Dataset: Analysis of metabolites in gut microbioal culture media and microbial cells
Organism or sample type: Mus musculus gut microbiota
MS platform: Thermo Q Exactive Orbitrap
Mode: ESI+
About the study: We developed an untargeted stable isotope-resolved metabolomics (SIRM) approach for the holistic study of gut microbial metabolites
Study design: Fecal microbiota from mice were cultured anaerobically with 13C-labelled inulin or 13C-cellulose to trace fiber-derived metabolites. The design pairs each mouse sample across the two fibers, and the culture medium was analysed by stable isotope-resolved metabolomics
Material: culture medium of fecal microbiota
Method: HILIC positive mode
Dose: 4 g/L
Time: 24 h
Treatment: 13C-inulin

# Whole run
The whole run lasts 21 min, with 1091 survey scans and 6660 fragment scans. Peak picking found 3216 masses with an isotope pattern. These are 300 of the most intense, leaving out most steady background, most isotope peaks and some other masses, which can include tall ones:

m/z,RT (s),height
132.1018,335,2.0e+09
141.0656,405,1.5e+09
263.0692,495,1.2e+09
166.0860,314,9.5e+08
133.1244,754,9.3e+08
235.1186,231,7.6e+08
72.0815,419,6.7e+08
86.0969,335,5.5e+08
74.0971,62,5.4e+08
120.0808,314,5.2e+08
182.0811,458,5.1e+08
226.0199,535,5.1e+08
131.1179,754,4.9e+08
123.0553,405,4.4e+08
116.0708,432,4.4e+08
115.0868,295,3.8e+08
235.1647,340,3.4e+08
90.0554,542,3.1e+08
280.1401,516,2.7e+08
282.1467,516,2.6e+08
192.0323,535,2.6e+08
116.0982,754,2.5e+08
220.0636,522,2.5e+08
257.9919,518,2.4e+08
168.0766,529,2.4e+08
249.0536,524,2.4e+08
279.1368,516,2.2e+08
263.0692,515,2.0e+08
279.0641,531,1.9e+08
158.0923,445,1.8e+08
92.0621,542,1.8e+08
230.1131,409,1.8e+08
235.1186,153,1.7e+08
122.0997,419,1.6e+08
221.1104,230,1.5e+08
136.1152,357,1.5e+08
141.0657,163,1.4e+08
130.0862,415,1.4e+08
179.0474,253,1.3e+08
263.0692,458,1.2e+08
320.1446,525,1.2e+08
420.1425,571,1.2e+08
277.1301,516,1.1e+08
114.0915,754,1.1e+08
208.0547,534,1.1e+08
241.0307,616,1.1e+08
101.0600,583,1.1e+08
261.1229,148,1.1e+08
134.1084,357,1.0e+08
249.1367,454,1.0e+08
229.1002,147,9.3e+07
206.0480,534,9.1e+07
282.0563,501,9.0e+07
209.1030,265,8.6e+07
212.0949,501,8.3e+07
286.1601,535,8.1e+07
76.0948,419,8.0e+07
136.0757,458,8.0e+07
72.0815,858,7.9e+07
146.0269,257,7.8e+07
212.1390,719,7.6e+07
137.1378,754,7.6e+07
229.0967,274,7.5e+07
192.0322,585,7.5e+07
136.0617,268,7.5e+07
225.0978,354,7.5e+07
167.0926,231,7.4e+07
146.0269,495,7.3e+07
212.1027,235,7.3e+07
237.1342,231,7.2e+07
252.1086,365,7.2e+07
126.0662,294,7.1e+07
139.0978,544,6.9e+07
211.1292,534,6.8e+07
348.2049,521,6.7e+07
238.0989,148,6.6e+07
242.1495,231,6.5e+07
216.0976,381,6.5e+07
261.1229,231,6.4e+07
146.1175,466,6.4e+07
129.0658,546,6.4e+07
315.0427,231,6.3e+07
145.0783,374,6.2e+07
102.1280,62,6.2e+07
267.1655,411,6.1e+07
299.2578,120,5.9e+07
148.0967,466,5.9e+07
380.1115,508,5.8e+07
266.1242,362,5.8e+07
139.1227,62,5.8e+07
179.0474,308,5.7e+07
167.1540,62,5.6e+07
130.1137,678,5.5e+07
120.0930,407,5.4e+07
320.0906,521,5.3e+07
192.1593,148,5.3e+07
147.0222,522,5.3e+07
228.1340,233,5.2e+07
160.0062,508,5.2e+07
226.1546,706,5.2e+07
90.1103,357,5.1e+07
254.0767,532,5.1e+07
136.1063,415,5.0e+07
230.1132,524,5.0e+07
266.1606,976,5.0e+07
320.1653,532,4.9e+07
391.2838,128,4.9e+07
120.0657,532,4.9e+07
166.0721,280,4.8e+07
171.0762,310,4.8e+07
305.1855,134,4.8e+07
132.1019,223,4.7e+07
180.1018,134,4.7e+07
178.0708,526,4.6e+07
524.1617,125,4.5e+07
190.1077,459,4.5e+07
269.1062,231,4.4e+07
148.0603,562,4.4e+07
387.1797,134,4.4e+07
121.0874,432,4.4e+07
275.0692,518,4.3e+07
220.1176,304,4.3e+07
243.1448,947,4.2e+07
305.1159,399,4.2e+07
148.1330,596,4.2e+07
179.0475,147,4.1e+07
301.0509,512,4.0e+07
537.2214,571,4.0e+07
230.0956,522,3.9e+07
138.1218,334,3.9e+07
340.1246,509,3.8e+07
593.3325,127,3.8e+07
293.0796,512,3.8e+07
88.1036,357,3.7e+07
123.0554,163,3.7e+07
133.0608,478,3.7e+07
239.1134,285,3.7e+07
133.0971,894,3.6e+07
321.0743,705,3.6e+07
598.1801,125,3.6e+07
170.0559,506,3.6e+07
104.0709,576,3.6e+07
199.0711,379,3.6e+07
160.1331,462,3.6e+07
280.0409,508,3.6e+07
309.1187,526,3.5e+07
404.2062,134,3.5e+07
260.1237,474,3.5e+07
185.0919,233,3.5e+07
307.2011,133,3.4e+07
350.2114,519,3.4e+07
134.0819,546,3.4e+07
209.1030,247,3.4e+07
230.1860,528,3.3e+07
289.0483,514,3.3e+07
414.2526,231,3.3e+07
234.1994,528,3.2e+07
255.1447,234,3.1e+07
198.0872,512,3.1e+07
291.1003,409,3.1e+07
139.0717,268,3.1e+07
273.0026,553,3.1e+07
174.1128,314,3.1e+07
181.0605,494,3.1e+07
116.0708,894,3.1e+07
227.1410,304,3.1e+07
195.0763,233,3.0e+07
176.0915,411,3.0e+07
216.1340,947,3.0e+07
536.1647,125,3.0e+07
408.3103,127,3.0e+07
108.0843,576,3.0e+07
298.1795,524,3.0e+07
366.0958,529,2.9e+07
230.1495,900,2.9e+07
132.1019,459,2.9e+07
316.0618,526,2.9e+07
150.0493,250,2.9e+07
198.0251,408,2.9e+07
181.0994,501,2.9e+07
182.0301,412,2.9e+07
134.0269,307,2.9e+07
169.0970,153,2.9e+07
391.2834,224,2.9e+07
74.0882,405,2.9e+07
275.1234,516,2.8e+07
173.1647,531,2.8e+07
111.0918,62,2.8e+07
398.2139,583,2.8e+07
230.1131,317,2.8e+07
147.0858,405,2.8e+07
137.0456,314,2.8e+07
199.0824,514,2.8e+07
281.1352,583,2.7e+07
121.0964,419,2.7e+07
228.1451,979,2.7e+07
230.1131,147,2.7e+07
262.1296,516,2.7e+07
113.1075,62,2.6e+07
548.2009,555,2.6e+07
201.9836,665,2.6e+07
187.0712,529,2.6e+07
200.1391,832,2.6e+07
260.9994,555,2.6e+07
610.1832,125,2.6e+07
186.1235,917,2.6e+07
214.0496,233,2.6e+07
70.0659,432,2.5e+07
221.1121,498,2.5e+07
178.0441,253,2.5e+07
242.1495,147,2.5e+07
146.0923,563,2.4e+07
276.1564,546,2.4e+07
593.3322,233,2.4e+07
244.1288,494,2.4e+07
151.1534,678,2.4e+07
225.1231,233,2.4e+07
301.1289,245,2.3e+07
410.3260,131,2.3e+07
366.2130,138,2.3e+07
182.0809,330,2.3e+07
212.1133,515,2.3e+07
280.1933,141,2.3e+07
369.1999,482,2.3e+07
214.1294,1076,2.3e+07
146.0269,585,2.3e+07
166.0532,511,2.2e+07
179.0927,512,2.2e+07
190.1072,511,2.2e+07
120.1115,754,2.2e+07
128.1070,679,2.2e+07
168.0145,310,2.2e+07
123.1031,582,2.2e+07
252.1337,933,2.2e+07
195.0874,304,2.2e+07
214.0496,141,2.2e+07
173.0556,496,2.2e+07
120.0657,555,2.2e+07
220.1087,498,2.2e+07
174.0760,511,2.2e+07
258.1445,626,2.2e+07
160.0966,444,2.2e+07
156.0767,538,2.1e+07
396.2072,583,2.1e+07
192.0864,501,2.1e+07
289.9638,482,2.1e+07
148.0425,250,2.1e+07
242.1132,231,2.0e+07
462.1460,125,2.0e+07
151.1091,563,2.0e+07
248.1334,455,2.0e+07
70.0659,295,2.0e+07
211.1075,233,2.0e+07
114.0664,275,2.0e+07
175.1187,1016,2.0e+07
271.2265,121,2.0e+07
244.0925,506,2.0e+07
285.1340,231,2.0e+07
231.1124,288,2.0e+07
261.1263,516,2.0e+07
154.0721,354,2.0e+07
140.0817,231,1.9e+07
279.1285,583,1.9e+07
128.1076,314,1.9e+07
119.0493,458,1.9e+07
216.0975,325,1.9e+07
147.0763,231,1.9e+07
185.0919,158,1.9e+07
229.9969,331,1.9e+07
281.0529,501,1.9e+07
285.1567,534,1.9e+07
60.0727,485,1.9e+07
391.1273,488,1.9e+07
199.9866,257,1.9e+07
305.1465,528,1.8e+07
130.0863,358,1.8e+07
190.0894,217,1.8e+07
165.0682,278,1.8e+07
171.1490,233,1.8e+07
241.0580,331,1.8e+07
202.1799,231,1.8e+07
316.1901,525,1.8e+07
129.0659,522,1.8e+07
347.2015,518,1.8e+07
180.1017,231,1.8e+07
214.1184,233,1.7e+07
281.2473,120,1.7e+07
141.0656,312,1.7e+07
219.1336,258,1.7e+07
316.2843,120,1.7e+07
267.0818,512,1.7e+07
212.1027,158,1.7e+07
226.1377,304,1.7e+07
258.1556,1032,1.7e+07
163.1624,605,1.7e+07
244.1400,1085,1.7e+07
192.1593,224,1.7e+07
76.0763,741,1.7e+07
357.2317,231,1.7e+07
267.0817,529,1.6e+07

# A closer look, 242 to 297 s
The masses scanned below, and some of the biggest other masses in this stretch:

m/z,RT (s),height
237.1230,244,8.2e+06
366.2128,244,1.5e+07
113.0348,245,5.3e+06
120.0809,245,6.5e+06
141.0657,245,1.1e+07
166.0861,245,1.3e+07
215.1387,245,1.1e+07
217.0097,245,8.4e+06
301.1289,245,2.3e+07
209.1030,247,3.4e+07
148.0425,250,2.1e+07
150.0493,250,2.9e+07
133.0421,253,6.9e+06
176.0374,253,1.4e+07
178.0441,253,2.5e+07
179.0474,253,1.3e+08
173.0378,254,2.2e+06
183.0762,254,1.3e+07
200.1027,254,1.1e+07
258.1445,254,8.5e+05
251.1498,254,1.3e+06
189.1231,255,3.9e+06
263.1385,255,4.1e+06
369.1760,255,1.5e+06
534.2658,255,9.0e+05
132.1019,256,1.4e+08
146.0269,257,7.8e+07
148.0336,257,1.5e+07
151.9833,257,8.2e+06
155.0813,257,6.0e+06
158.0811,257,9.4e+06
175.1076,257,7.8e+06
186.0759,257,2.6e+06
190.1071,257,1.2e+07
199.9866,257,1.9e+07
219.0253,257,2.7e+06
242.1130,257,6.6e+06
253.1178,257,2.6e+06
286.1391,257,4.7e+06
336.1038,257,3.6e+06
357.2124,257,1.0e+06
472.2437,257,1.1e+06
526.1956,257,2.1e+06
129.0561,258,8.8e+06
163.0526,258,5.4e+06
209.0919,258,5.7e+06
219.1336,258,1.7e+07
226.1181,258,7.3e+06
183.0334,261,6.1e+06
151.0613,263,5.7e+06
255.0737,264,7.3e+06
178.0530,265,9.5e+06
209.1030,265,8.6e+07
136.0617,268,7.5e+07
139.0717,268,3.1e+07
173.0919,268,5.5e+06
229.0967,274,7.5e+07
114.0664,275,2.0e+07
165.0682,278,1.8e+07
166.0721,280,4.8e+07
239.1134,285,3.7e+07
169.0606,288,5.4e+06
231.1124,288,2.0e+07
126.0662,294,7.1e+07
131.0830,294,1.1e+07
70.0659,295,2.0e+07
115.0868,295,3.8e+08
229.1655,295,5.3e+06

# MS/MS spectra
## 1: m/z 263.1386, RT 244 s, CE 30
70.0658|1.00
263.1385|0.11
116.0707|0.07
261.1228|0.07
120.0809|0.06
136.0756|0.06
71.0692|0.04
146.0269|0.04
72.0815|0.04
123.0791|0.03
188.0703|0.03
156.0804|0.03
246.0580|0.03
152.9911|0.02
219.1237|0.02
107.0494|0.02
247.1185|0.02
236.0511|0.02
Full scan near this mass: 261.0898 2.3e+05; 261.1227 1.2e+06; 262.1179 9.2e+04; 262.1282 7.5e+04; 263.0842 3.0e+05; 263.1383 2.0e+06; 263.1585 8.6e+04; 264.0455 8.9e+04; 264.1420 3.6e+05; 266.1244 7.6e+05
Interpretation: The ion is C14H19N2O3+. (p = 1.00). Class: Carboxylic acids and derivatives.
Peak formulas, by exact mass:
- m/z 263.1385 C14H19N2O3+ precursor
- m/z 136.0756 C8H10NO+
- m/z 120.0809 C8H10N+
- m/z 116.0707 C5H10NO2+
- m/z 72.0815 C4H10N+
- m/z 70.0658 C4H8N+

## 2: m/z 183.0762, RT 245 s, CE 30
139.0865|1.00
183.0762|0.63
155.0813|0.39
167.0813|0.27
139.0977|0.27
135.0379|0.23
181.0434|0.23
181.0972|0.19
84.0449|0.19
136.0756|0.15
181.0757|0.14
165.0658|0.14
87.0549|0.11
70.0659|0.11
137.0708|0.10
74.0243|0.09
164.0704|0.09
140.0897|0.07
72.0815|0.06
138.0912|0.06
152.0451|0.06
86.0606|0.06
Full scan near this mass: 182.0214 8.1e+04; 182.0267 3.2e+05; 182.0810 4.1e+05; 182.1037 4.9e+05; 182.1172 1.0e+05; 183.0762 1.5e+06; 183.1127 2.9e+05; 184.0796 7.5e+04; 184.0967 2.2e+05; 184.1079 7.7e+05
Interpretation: The ion is C8H11N2O3+. (p = 0.99).
Peak formulas, by exact mass:
- m/z 183.0762 C8H11N2O3+ precursor
- m/z 165.0658 C8H9N2O2+ (H2O lost)
- m/z 155.0813 C7H11N2O2+ (CO lost)
- m/z 139.0865 C7H11N2O+ (CO2 lost)
- m/z 137.0708 C7H9N2O+ (CH2O2 lost)
- m/z 87.0549 C3H7N2O+ (C5H4O2 lost)
- m/z 86.0606 C4H8NO+ (C4H3NO2 lost)
- m/z 84.0449 C4H6NO+ (C4H5NO2 lost)
- m/z 74.0243 C2H4NO2+
- m/z 70.0659 C4H8N+

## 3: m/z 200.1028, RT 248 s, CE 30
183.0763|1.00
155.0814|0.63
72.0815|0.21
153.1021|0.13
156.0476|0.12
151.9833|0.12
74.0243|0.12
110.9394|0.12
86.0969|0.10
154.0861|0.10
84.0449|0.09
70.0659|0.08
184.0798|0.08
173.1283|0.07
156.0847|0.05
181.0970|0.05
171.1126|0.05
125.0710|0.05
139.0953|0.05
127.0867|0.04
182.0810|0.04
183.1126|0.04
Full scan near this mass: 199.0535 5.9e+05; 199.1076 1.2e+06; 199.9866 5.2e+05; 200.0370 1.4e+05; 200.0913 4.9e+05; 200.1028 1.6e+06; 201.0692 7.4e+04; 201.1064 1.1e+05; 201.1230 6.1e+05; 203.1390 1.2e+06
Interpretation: The ion is C8H14N3O3+. (p = 0.99).
Peak formulas, by exact mass:
- m/z 183.0763 C8H11N2O3+ (NH3 lost)
- m/z 155.0814 C7H11N2O2+ (CH3NO lost)
- m/z 127.0867 C6H11N2O+ (C2H3NO2 lost)
- m/z 125.0710 C6H9N2O+ (C2H5NO2 lost)
- m/z 86.0969 C5H12N+
- m/z 84.0449 C4H6NO+
- m/z 74.0243 C2H4NO2+
- m/z 72.0815 C4H10N+
- m/z 70.0659 C4H8N+

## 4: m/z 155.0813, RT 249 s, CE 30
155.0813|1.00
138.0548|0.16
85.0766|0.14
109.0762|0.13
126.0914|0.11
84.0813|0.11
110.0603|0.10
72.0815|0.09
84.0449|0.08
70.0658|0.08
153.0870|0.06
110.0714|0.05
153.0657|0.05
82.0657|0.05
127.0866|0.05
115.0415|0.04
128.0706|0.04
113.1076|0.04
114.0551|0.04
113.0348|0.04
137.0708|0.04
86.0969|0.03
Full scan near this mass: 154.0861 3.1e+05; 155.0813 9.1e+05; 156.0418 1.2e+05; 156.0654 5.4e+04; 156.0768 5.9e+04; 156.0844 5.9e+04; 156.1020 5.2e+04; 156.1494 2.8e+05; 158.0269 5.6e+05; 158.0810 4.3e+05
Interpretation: Comes out with scan 2, which has this ion among its fragments, so it may be a piece formed before the scan. Going by this scan only: The ion is C7H11N2O2+. (p = 0.99).
Peak formulas, by exact mass:
- m/z 155.0813 C7H11N2O2+ precursor
- m/z 138.0548 C7H8NO2+ (NH3 lost)
- m/z 137.0708 C7H9N2O+ (H2O lost)
- m/z 128.0706 C6H10NO2+ (HCN lost)
- m/z 127.0866 C6H11N2O+ (CO lost)
- m/z 114.0551 C5H8NO2+ (C2H3N lost)
- m/z 113.0348 C4H5N2O2+ (C3H6 lost)
- m/z 110.0603 C6H8NO+ (CH3NO lost)
- m/z 109.0762 C6H9N2+ (CH2O2 lost)
- m/z 85.0766 C4H9N2+ (C3H2O2 lost)
- m/z 84.0813 C5H10N+ (C2HNO2 lost)
- m/z 84.0449 C4H6NO+ (C3H5NO lost)
- m/z 82.0657 C5H8N+ (C2H3NO2 lost)
- m/z 72.0815 C4H10N+ (C3HNO2 lost)
- m/z 70.0658 C4H8N+ (C3H3NO2 lost)

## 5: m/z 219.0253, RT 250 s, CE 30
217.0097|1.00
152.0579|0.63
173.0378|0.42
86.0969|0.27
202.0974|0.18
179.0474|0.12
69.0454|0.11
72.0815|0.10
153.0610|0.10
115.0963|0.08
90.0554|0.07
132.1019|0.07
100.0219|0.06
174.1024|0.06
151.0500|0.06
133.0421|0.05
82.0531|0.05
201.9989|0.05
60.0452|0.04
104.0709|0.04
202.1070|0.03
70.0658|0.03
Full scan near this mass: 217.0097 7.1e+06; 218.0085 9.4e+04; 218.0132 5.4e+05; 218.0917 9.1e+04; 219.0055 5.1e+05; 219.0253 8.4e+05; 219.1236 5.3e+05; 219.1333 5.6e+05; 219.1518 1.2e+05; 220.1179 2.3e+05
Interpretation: Tentative formulas, best first: C7H11N2O2S2+ 0.88. If right, neutral C7H10N2O2S2, [M+H]+. If C7H11N2O2S2+: assigned ions: 201.9989 C7H8NO2S2+, 173.0378 C6H9N2O2S+, 151.0500 C7H7N2O2+, 100.0219 C4H6NS+, 90.0554 C3H8NO2+, 72.0815 C4H10N+, 69.0454 C3H5N2+, 60.0452 C2H6NO+. The spectrum may be mixed.

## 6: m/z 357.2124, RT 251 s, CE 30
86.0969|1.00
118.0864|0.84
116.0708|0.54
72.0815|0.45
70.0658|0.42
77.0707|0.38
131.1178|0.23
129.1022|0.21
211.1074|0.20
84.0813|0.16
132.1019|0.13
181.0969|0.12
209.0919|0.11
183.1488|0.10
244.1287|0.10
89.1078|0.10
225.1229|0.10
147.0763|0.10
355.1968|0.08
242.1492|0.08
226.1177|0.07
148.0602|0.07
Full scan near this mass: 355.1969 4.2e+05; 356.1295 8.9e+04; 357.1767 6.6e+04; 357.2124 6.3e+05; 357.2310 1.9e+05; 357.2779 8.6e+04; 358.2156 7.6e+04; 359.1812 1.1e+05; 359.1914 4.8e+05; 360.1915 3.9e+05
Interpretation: [M+H]+ of C16H28N4O5; a weak lead is Gln-Leu-Pro, CC(C)CC(NC(=O)C(N)CCC(N)=O)C(=O)N1CCCC1C(=O)O or something close to it. (p = 0.50).
Peak formulas, by exact mass:
- m/z 244.1287 C10H18N3O4+
- m/z 225.1229 C11H17N2O3+
- m/z 211.1074 C10H15N2O3+
- m/z 209.0919 C10H13N2O3+
- m/z 183.1488 C10H19N2O+
- m/z 181.0969 C9H13N2O2+
- m/z 148.0602 C5H10NO4+
- m/z 147.0763 C5H11N2O3+
- m/z 132.1019 C6H14NO2+
- m/z 131.1178 C6H15N2O+
- m/z 129.1022 C6H13N2O+
- m/z 118.0864 C5H12NO2+
- m/z 116.0708 C5H10NO2+
- m/z 89.1078 C4H13N2+
- m/z 86.0969 C5H12N+
- m/z 84.0813 C5H10N+
- m/z 77.0707 C2H9N2O+
- m/z 72.0815 C4H10N+
- m/z 70.0658 C4H8N+

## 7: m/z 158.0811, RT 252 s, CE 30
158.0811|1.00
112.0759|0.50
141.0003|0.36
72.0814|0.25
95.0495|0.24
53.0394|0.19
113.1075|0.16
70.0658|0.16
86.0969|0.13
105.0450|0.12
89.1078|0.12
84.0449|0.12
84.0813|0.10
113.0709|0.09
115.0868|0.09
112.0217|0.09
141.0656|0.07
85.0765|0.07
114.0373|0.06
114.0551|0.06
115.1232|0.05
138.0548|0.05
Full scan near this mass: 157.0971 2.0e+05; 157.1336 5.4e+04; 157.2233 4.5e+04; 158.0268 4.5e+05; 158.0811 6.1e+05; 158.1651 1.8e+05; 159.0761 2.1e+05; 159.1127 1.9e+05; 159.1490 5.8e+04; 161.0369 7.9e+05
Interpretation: Ion C7H12NO3+, likely [M+H]+ of C7H11NO3; structure open. (p = 0.77) The spectrum may be mixed.
Peak formulas, by exact mass:
- m/z 158.0811 C7H12NO3+ precursor
- m/z 114.0551 C5H8NO2+ (C2H4O lost)
- m/z 112.0759 C6H10NO+ (CH2O2 lost)
- m/z 95.0495 C6H7O+ (CH5NO2 lost)
- m/z 86.0969 C5H12N+ (C2O3 lost)
- m/z 84.0813 C5H10N+ (C2H2O3 lost)
- m/z 84.0449 C4H6NO+ (C3H6O2 lost)
- m/z 72.0814 C4H10N+ (C3H2O3 lost)
- m/z 70.0658 C4H8N+ (C3H4O3 lost)
- m/z 53.0394 C4H5+

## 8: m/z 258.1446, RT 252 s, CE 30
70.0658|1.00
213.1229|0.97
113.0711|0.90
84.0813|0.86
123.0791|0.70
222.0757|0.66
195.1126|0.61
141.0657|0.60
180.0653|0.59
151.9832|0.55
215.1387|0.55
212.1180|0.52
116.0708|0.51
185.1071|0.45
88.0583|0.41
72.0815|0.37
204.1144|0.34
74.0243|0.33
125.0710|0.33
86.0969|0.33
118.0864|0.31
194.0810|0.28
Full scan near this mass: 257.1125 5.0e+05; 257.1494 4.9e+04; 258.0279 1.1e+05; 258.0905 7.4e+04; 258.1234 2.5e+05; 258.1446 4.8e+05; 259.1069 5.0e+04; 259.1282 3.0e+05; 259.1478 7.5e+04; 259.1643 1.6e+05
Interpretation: Ion formula probably C11H20N3O4+. (p = 0.83) The spectrum may be mixed.
Peak formulas, by exact mass:
- m/z 215.1387 C10H19N2O3+ (HNCO lost)
- m/z 213.1229 C10H17N2O3+ (CH3NO lost)
- m/z 204.1144 C11H14N3O+ (3 H2O lost)
- m/z 195.1126 C10H15N2O2+ (CH5NO2 lost)
- m/z 194.0810 C10H12NO3+
- m/z 180.0653 C9H10NO3+
- m/z 141.0657 C6H9N2O2+
- m/z 125.0710 C6H9N2O+
- m/z 123.0791 C6H9N3+•
- m/z 118.0864 C5H12NO2+
- m/z 116.0708 C5H10NO2+
- m/z 113.0711 C5H9N2O+
- m/z 86.0969 C5H12N+
- m/z 84.0813 C5H10N+
- m/z 74.0243 C2H4NO2+
- m/z 72.0815 C4H10N+
- m/z 70.0658 C4H8N+

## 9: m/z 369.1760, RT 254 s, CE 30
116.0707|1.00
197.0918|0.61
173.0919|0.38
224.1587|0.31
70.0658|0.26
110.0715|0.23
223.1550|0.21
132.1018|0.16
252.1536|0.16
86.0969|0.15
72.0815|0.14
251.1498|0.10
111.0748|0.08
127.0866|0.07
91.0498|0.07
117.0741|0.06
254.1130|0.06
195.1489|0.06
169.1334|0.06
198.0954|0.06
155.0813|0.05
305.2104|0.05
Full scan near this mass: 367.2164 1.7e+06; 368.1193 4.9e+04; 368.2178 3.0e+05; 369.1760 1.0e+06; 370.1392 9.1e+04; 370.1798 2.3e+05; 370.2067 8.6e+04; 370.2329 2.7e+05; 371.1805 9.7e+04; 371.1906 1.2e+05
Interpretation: Tentative formulas, best first: C16H25N4O6+ 0.31. By mass alone: 173.0919 C7H13N2O3+, 132.1018 C6H14NO2+, 127.0866 C6H11N2O+, 116.0707 C5H10NO2+, 110.0715 C5H8N3+, 86.0969 C5H12N+, 72.0815 C4H10N+, 70.0658 C4H8N+.

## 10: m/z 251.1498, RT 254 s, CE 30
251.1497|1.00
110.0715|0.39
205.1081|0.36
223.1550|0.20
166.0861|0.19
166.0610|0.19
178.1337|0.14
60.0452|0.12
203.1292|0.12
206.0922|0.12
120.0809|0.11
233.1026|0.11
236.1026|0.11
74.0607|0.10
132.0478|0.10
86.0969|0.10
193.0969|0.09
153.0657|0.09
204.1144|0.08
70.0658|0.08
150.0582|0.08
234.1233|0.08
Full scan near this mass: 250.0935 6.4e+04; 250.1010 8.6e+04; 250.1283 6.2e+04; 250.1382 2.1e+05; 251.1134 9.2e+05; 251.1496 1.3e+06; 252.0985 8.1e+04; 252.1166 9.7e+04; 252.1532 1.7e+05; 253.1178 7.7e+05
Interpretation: Ion formula probably C12H19N4O2+. (p = 0.83).
Peak formulas, by exact mass:
- m/z 251.1497 C12H19N4O2+ precursor
- m/z 234.1233 C12H16N3O2+ (NH3 lost)
- m/z 223.1550 C11H19N4O+ (CO lost)
- m/z 206.0922 C10H12N3O2+ (C2H7N lost)
- m/z 205.1081 C10H13N4O+ (C2H6O lost)
- m/z 204.1144 C11H14N3O+ (CH5NO lost)
- m/z 203.1292 C11H15N4+ (CH4O2 lost)
- m/z 193.0969 C10H13N2O2+ (C2H6N2 lost)
- m/z 178.1337 C10H16N3+ (C2H3NO2 lost)
- m/z 166.0861 C9H12NO2+ (C3H7N3 lost)
- m/z 166.0610 C7H8N3O2+ (C5H11N lost)
- m/z 153.0657 C7H9N2O2+ (C5H10N2 lost)
- m/z 120.0809 C8H10N+
- m/z 110.0715 C5H8N3+
- m/z 86.0969 C5H12N+
- m/z 74.0607 C3H8NO+
- m/z 70.0658 C4H8N+
- m/z 60.0452 C2H6NO+

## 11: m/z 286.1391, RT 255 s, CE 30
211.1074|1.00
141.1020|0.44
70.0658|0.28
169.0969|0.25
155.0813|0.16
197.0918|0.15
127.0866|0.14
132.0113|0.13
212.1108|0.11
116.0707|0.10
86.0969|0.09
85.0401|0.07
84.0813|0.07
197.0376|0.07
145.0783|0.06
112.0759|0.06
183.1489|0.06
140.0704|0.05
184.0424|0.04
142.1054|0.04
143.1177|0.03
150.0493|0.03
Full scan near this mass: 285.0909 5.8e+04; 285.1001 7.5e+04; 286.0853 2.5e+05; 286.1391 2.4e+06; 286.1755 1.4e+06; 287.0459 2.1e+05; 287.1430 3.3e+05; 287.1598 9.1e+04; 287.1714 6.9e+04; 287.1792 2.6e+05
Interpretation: Ion C12H20N3O5+, likely [M+H]+ of C12H19N3O5; structure open. (p = 0.75). Class: Carboxylic acids and derivatives.
Peak formulas, by exact mass:
- m/z 211.1074 C10H15N2O3+ (C2H5NO2 lost)
- m/z 197.0918 C9H13N2O3+ (C3H7NO2 lost)
- m/z 183.1489 C10H19N2O+
- m/z 169.0969 C8H13N2O2+
- m/z 155.0813 C7H11N2O2+
- m/z 141.1020 C7H13N2O+
- m/z 140.0704 C7H10NO2+
- m/z 127.0866 C6H11N2O+
- m/z 116.0707 C5H10NO2+
- m/z 112.0759 C6H10NO+
- m/z 86.0969 C5H12N+
- m/z 85.0401 C3H5N2O+
- m/z 84.0813 C5H10N+
- m/z 70.0658 C4H8N+

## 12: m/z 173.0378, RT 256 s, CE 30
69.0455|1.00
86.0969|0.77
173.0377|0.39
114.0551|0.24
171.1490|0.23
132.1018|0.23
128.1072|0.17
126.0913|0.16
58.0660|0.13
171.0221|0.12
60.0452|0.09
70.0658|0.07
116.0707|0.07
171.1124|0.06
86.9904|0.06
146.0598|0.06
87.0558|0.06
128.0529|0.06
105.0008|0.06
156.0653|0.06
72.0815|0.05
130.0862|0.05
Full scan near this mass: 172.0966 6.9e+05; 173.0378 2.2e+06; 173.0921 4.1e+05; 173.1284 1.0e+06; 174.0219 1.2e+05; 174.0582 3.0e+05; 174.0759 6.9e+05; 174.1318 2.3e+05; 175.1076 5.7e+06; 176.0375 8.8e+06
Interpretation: The ion is C6H9N2O2S+. Another ion of the same compound would help confirm this.

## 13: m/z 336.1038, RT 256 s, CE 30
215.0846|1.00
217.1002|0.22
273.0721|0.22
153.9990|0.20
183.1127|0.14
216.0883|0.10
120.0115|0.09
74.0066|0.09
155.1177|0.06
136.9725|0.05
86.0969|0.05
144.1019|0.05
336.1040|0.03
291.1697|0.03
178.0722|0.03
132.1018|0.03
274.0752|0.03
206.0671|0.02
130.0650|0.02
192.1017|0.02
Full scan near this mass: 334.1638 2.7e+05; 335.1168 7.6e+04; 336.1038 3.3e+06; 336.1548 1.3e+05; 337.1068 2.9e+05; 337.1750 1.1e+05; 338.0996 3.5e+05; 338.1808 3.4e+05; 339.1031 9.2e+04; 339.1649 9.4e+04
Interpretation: Tentative formulas, best first: C12H22N3O4S2+ 0.78. If right, neutral C12H21N3O4S2, [M+H]+. If C12H22N3O4S2+: assigned ions: 273.0721 C11H17N2O2S2+, 217.1002 C9H17N2O2S+, 215.0846 C9H15N2O2S+, 183.1127 C9H15N2O2+, 155.1177 C8H15N2O+, 153.9990 C3H8NO2S2+, 144.1019 C7H14NO2+, 136.9725 C3H5O2S2+, 120.0115 C3H6NO2S+, 86.0969 C5H12N+, 74.0066 C2H4NS+.

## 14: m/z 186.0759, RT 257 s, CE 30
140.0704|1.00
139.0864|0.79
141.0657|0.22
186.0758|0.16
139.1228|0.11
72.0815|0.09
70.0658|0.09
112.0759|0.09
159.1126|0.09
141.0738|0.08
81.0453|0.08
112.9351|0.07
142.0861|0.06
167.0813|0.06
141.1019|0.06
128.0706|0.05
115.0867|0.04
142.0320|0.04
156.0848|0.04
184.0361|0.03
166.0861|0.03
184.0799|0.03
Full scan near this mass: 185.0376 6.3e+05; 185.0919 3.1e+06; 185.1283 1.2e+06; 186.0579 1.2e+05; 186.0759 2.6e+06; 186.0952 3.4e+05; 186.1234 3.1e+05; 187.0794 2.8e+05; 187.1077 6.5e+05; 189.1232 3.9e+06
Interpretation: The ion is C8H12NO4+.

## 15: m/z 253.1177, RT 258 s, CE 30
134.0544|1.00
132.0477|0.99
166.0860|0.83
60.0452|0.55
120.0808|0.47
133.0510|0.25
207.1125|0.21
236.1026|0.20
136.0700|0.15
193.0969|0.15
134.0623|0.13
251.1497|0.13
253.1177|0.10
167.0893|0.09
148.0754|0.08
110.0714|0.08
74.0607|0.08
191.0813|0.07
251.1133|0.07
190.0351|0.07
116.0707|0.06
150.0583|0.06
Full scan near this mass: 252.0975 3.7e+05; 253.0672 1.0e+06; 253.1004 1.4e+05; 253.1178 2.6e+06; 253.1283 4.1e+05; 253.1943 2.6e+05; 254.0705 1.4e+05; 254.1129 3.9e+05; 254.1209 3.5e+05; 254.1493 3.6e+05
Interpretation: The ion is C12H17N2O4+.

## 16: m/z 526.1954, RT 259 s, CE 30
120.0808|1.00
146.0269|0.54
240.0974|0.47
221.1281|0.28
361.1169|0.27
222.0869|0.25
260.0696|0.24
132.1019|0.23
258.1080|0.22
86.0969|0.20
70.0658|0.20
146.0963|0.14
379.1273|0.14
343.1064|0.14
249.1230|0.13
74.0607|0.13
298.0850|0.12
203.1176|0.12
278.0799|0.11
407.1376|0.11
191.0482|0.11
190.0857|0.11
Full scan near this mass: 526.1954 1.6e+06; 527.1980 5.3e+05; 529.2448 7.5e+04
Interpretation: By mass alone: 146.0963 C10H12N+, 132.1019 C6H14NO2+, 120.0808 C8H10N+, 86.0969 C5H12N+, 74.0607 C3H8NO+, 70.0658 C4H8N+.

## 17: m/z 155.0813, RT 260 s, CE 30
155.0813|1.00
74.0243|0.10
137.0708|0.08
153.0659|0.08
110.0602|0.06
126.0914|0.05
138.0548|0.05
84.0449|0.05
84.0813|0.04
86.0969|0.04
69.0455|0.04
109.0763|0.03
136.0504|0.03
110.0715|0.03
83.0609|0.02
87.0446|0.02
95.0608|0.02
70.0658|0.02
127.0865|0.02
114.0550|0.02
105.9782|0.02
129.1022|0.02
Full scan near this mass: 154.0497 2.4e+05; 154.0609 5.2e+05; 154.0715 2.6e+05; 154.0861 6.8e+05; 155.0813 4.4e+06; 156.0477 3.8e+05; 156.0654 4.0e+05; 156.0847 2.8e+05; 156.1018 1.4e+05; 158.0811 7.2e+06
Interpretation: This mass peaks at the same time as that of scan 2, whose fragments include this mass, so it may be a piece formed before the scan. Without that clue: The ion is C7H11N2O2+. (p = 1.00).
Peak formulas, by exact mass:
- m/z 155.0813 C7H11N2O2+ precursor
- m/z 138.0548 C7H8NO2+ (NH3 lost)
- m/z 137.0708 C7H9N2O+ (H2O lost)
- m/z 127.0865 C6H11N2O+ (CO lost)
- m/z 114.0550 C5H8NO2+ (C2H3N lost)
- m/z 110.0602 C6H8NO+ (CH3NO lost)
- m/z 109.0763 C6H9N2+ (CH2O2 lost)
- m/z 95.0608 C5H7N2+ (C2H4O2 lost)
- m/z 87.0446 C4H7O2+ (C3H4N2 lost)
- m/z 84.0813 C5H10N+ (C2HNO2 lost)
- m/z 84.0449 C4H6NO+ (C3H5NO lost)
- m/z 83.0609 C4H7N2+ (C3H4O2 lost)
- m/z 74.0243 C2H4NO2+ (C5H7N lost)
- m/z 70.0658 C4H8N+ (C3H3NO2 lost)
- m/z 69.0455 C3H5N2+ (C4H6O2 lost)

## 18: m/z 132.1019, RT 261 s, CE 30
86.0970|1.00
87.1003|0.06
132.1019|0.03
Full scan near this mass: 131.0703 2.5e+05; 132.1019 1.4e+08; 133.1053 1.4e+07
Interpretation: Ion C6H14NO2+, likely [M+H]+ of C6H13NO2; structure open. (p = 0.83).
Peak formulas, by exact mass:
- m/z 132.1019 C6H14NO2+ precursor
- m/z 86.0970 C5H12N+ (CH2O2 lost)
Chance of each structure for C6H13NO2 [M+H]+:
- Leucine, CC(C)CC(N)C(=O)O, p=0.18
- Isoleucine, CCC(C)C(N)C(=O)O, p=0.06
- none of these, p=0.76

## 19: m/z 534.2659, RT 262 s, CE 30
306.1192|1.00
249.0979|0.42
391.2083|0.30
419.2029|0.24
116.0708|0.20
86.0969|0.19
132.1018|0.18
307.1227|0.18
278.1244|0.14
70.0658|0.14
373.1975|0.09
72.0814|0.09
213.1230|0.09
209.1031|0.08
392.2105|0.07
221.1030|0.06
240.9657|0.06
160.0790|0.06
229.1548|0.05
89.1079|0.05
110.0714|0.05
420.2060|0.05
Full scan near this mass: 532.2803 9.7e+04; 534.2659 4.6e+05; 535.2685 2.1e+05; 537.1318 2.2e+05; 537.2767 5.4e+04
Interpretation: Ion C24H36N7O7+, likely [M+H]+ of C24H35N7O7; structure open. (p = 0.95).
Peak formulas, by exact mass:
- m/z 419.2029 C19H27N6O5+
- m/z 391.2083 C18H27N6O4+
- m/z 306.1192 C13H16N5O4+
- m/z 229.1548 C11H21N2O3+
- m/z 213.1230 C10H17N2O3+
- m/z 132.1018 C6H14NO2+
- m/z 116.0708 C5H10NO2+
- m/z 110.0714 C5H8N3+
- m/z 89.1079 C4H13N2+
- m/z 86.0969 C5H12N+
- m/z 72.0814 C4H10N+
- m/z 70.0658 C4H8N+

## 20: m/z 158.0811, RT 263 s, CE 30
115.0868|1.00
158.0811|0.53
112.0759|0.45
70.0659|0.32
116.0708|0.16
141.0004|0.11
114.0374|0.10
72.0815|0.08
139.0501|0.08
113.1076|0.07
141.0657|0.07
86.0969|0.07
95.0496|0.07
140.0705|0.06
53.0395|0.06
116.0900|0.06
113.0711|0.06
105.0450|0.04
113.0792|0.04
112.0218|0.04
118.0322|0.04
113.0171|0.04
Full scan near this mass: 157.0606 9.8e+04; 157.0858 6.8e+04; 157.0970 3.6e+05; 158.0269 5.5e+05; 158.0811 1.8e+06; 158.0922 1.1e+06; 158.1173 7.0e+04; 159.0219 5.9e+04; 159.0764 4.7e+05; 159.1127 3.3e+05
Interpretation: Ion C7H12NO3+, likely [M+H]+ of C7H11NO3; structure open.

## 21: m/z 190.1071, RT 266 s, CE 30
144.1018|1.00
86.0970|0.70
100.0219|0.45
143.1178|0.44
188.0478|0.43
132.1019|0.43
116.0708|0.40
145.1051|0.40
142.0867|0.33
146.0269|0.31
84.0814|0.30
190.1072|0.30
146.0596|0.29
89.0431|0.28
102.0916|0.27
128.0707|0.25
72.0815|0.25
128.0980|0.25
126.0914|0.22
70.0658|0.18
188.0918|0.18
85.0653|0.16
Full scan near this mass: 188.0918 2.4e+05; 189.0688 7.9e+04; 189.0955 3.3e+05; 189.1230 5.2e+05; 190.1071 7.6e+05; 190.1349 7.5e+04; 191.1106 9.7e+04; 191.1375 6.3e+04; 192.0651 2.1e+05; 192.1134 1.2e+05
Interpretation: The ion is C8H16NO4+. (p = 0.99). Class: Carboxylic acids and derivatives.
Peak formulas, by exact mass:
- m/z 190.1072 C8H16NO4+ precursor
- m/z 144.1018 C7H14NO2+ (CH2O2 lost)
- m/z 142.0867 C7H12NO2+ (CH4O2 lost)
- m/z 132.1019 C6H14NO2+ (C2H2O2 lost)
- m/z 128.0707 C6H10NO2+ (C2H6O2 lost)
- m/z 126.0914 C7H12NO+ (CH2O2 + H2O lost)
- m/z 116.0708 C5H10NO2+ (C3H6O2 lost)
- m/z 102.0916 C5H12NO+ (C3H4O3 lost)
- m/z 86.0970 C5H12N+
- m/z 85.0653 C5H9O+
- m/z 84.0814 C5H10N+
- m/z 72.0815 C4H10N+
- m/z 70.0658 C4H8N+

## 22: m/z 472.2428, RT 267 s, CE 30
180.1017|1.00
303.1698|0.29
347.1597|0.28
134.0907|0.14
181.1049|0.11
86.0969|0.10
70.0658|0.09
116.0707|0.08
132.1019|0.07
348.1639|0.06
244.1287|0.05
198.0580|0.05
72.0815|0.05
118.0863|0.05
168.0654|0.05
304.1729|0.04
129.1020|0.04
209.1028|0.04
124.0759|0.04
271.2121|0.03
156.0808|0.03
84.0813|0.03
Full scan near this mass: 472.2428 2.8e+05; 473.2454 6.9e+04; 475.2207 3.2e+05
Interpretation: By mass alone: 132.1019 C6H14NO2+, 116.0707 C5H10NO2+, 86.0969 C5H12N+, 72.0815 C4H10N+, 70.0658 C4H8N+.

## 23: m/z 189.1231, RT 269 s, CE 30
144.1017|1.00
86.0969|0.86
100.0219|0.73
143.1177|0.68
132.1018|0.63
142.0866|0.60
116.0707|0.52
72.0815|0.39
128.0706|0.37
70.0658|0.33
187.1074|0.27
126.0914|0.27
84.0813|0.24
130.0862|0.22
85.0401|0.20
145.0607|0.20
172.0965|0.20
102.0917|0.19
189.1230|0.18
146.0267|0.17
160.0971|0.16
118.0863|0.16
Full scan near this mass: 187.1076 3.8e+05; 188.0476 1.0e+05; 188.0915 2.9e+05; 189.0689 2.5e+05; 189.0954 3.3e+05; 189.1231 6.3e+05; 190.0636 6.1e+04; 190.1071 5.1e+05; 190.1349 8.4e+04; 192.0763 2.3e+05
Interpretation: Ion C8H17N2O3+, likely [M+H]+ of C8H16N2O3; structure open. (p = 0.95).
Peak formulas, by exact mass:
- m/z 189.1230 C8H17N2O3+ precursor
- m/z 172.0965 C8H14NO3+ (NH3 lost)
- m/z 160.0971 C7H14NO3+ (CH3N lost)
- m/z 145.0607 C5H9N2O3+ (C3H8 lost)
- m/z 144.1017 C7H14NO2+ (CH3NO lost)
- m/z 143.1177 C7H15N2O+ (CH2O2 lost)
- m/z 142.0866 C7H12NO2+ (CH5NO lost)
- m/z 132.1018 C6H14NO2+ (C2H3NO lost)
- m/z 130.0862 C6H12NO2+ (C2H5NO lost)
- m/z 128.0706 C6H10NO2+ (C2H7NO lost)
- m/z 126.0914 C7H12NO+ (CH5NO2 lost)
- m/z 118.0863 C5H12NO2+ (C3H5NO lost)
- m/z 116.0707 C5H10NO2+ (C3H7NO lost)
- m/z 102.0917 C5H12NO+ (C3H5NO2 lost)
- m/z 86.0969 C5H12N+
- m/z 85.0401 C3H5N2O+
- m/z 84.0813 C5H10N+
- m/z 72.0815 C4H10N+
- m/z 70.0658 C4H8N+

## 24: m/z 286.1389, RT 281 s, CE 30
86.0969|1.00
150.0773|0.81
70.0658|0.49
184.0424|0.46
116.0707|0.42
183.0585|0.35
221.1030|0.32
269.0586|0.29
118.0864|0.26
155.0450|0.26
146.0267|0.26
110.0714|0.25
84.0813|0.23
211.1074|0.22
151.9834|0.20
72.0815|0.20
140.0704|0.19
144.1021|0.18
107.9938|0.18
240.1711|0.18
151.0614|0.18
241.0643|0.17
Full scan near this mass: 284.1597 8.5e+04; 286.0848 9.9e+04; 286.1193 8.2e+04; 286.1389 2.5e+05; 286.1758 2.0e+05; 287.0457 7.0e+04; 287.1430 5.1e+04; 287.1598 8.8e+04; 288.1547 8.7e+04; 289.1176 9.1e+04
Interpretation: By mass alone: 155.0450 C6H7N2O3+, 151.0614 C6H7N4O+, 150.0773 C6H8N5+, 144.1021 C7H14NO2+, 118.0864 C5H12NO2+, 116.0707 C5H10NO2+, 110.0714 C5H8N3+, 86.0969 C5H12N+, 84.0813 C5H10N+, 72.0815 C4H10N+, 70.0658 C4H8N+. The spectrum may be mixed.

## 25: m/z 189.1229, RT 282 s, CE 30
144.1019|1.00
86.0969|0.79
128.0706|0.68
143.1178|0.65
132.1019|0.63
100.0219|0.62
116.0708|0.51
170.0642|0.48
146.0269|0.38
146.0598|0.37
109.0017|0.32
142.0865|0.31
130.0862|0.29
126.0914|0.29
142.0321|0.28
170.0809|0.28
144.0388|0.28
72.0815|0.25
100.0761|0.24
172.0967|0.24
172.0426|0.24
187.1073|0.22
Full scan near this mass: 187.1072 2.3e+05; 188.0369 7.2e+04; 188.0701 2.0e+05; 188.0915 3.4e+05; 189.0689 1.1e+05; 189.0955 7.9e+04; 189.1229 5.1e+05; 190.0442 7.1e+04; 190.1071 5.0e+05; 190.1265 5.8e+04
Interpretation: Ion C8H17N2O3+, likely [M+H]+ of C8H16N2O3; structure open. (p = 0.73).
Peak formulas, by exact mass:
- m/z 172.0967 C8H14NO3+ (NH3 lost)
- m/z 144.1019 C7H14NO2+ (CH3NO lost)
- m/z 143.1178 C7H15N2O+ (CH2O2 lost)
- m/z 142.0865 C7H12NO2+ (CH5NO lost)
- m/z 132.1019 C6H14NO2+ (C2H3NO lost)
- m/z 130.0862 C6H12NO2+ (C2H5NO lost)
- m/z 128.0706 C6H10NO2+ (C2H7NO lost)
- m/z 126.0914 C7H12NO+ (CH5NO2 lost)
- m/z 116.0708 C5H10NO2+ (C3H7NO lost)
- m/z 100.0761 C5H10NO+ (C3H7NO2 lost)
- m/z 86.0969 C5H12N+
- m/z 72.0815 C4H10N+

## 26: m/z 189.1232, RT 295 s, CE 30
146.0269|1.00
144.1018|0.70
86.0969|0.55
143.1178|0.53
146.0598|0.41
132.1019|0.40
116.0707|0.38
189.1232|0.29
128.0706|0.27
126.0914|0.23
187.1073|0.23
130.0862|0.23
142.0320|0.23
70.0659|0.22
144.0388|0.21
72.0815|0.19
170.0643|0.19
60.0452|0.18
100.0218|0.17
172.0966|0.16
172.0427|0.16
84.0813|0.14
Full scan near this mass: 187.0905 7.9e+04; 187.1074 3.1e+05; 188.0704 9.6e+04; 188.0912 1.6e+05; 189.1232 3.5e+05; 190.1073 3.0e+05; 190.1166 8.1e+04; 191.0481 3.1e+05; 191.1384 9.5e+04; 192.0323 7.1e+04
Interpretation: Ion C8H17N2O3+, likely [M+H]+ of C8H16N2O3; structure open. (p = 0.78).
Peak formulas, by exact mass:
- m/z 189.1232 C8H17N2O3+ precursor
- m/z 172.0966 C8H14NO3+ (NH3 lost)
- m/z 144.1018 C7H14NO2+ (CH3NO lost)
- m/z 143.1178 C7H15N2O+ (CH2O2 lost)
- m/z 132.1019 C6H14NO2+ (C2H3NO lost)
- m/z 130.0862 C6H12NO2+ (C2H5NO lost)
- m/z 128.0706 C6H10NO2+ (C2H7NO lost)
- m/z 126.0914 C7H12NO+ (CH5NO2 lost)
- m/z 116.0707 C5H10NO2+ (C3H7NO lost)
- m/z 86.0969 C5H12N+
- m/z 84.0813 C5H10N+
- m/z 72.0815 C4H10N+
- m/z 70.0659 C4H8N+
- m/z 60.0452 C2H6NO+
Chance of each structure for C8H16N2O3 [M+H]+:
- Gly-Ile, CCC(C)C(NC(=O)CN)C(=O)O, p=0.18
- none of these, p=0.82

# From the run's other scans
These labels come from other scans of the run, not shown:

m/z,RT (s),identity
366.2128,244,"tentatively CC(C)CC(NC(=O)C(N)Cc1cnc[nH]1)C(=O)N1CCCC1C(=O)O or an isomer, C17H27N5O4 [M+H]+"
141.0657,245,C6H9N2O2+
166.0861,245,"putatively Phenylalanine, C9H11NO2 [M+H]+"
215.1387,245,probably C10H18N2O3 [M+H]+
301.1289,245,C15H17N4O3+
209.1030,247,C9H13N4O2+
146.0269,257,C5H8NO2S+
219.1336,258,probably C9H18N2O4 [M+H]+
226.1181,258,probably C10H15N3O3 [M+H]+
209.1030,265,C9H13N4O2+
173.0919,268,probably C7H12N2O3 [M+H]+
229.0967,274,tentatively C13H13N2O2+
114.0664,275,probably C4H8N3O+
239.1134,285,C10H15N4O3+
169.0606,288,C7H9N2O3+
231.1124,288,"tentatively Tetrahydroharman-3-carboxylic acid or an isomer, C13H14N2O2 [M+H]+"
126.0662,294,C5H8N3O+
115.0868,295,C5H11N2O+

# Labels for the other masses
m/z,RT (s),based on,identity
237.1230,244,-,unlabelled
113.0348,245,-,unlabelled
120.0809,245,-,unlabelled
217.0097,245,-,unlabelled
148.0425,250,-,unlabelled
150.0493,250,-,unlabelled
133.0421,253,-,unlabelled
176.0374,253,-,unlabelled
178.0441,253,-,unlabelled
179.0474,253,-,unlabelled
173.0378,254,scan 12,probably C6H9N2O2S+
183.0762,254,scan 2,C8H11N2O3+
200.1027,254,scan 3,C8H14N3O3+
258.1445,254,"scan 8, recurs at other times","tentatively C11H20N3O4+ (the spectrum may be mixed) (perhaps background, or a peak's tail)"
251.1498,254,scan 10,tentatively C12H19N4O2+
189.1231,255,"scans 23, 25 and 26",probably C8H16N2O3 [M+H]+
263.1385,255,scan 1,C14H19N2O3+
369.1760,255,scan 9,unlabelled
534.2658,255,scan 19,probably C24H35N7O7 [M+H]+
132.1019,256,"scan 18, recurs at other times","probably C6H13NO2 [M+H]+ (perhaps background, or a peak's tail)"
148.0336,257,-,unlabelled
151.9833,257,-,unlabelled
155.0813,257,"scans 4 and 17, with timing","C7H11N2O2+, probably an in-source fragment of the molecule that gives 183.0762 (C8H11N2O3+)"
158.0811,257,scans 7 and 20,probably C7H11NO3 [M+H]+ (the spectrum may be mixed)
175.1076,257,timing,probably [M+NH4]+ of the molecule that gives 158.0811 (C7H11NO3)
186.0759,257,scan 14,probably C8H12NO4+
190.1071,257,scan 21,C8H16NO4+
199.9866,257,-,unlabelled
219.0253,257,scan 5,unlabelled
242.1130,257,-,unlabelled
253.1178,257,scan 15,probably C12H17N2O4+
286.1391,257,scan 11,probably C12H19N3O5 [M+H]+
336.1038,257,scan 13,unlabelled
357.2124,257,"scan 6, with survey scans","probably an isotope peak of 355.2161, and not the ion that its scan alone suggests"
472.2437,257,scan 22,unlabelled
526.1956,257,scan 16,unlabelled
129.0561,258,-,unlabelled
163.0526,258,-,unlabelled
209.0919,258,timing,probably [M+H-NH3]+ of the molecule that gives 226.1181 (C10H15N3O3)
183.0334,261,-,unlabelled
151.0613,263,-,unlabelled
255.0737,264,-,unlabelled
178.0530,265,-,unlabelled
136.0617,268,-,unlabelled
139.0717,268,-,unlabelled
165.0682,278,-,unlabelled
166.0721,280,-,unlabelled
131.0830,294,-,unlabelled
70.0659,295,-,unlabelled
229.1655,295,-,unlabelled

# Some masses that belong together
- At 257 s, 2 masses probably come from one molecule, C7H11NO3: 158.0811 [M+H]+ and 175.1076 [M+NH4]+.
- At 258 s, 2 masses probably come from one molecule, C10H15N3O3: 226.1181 [M+H]+ and 209.0919 [M+H-NH3]+.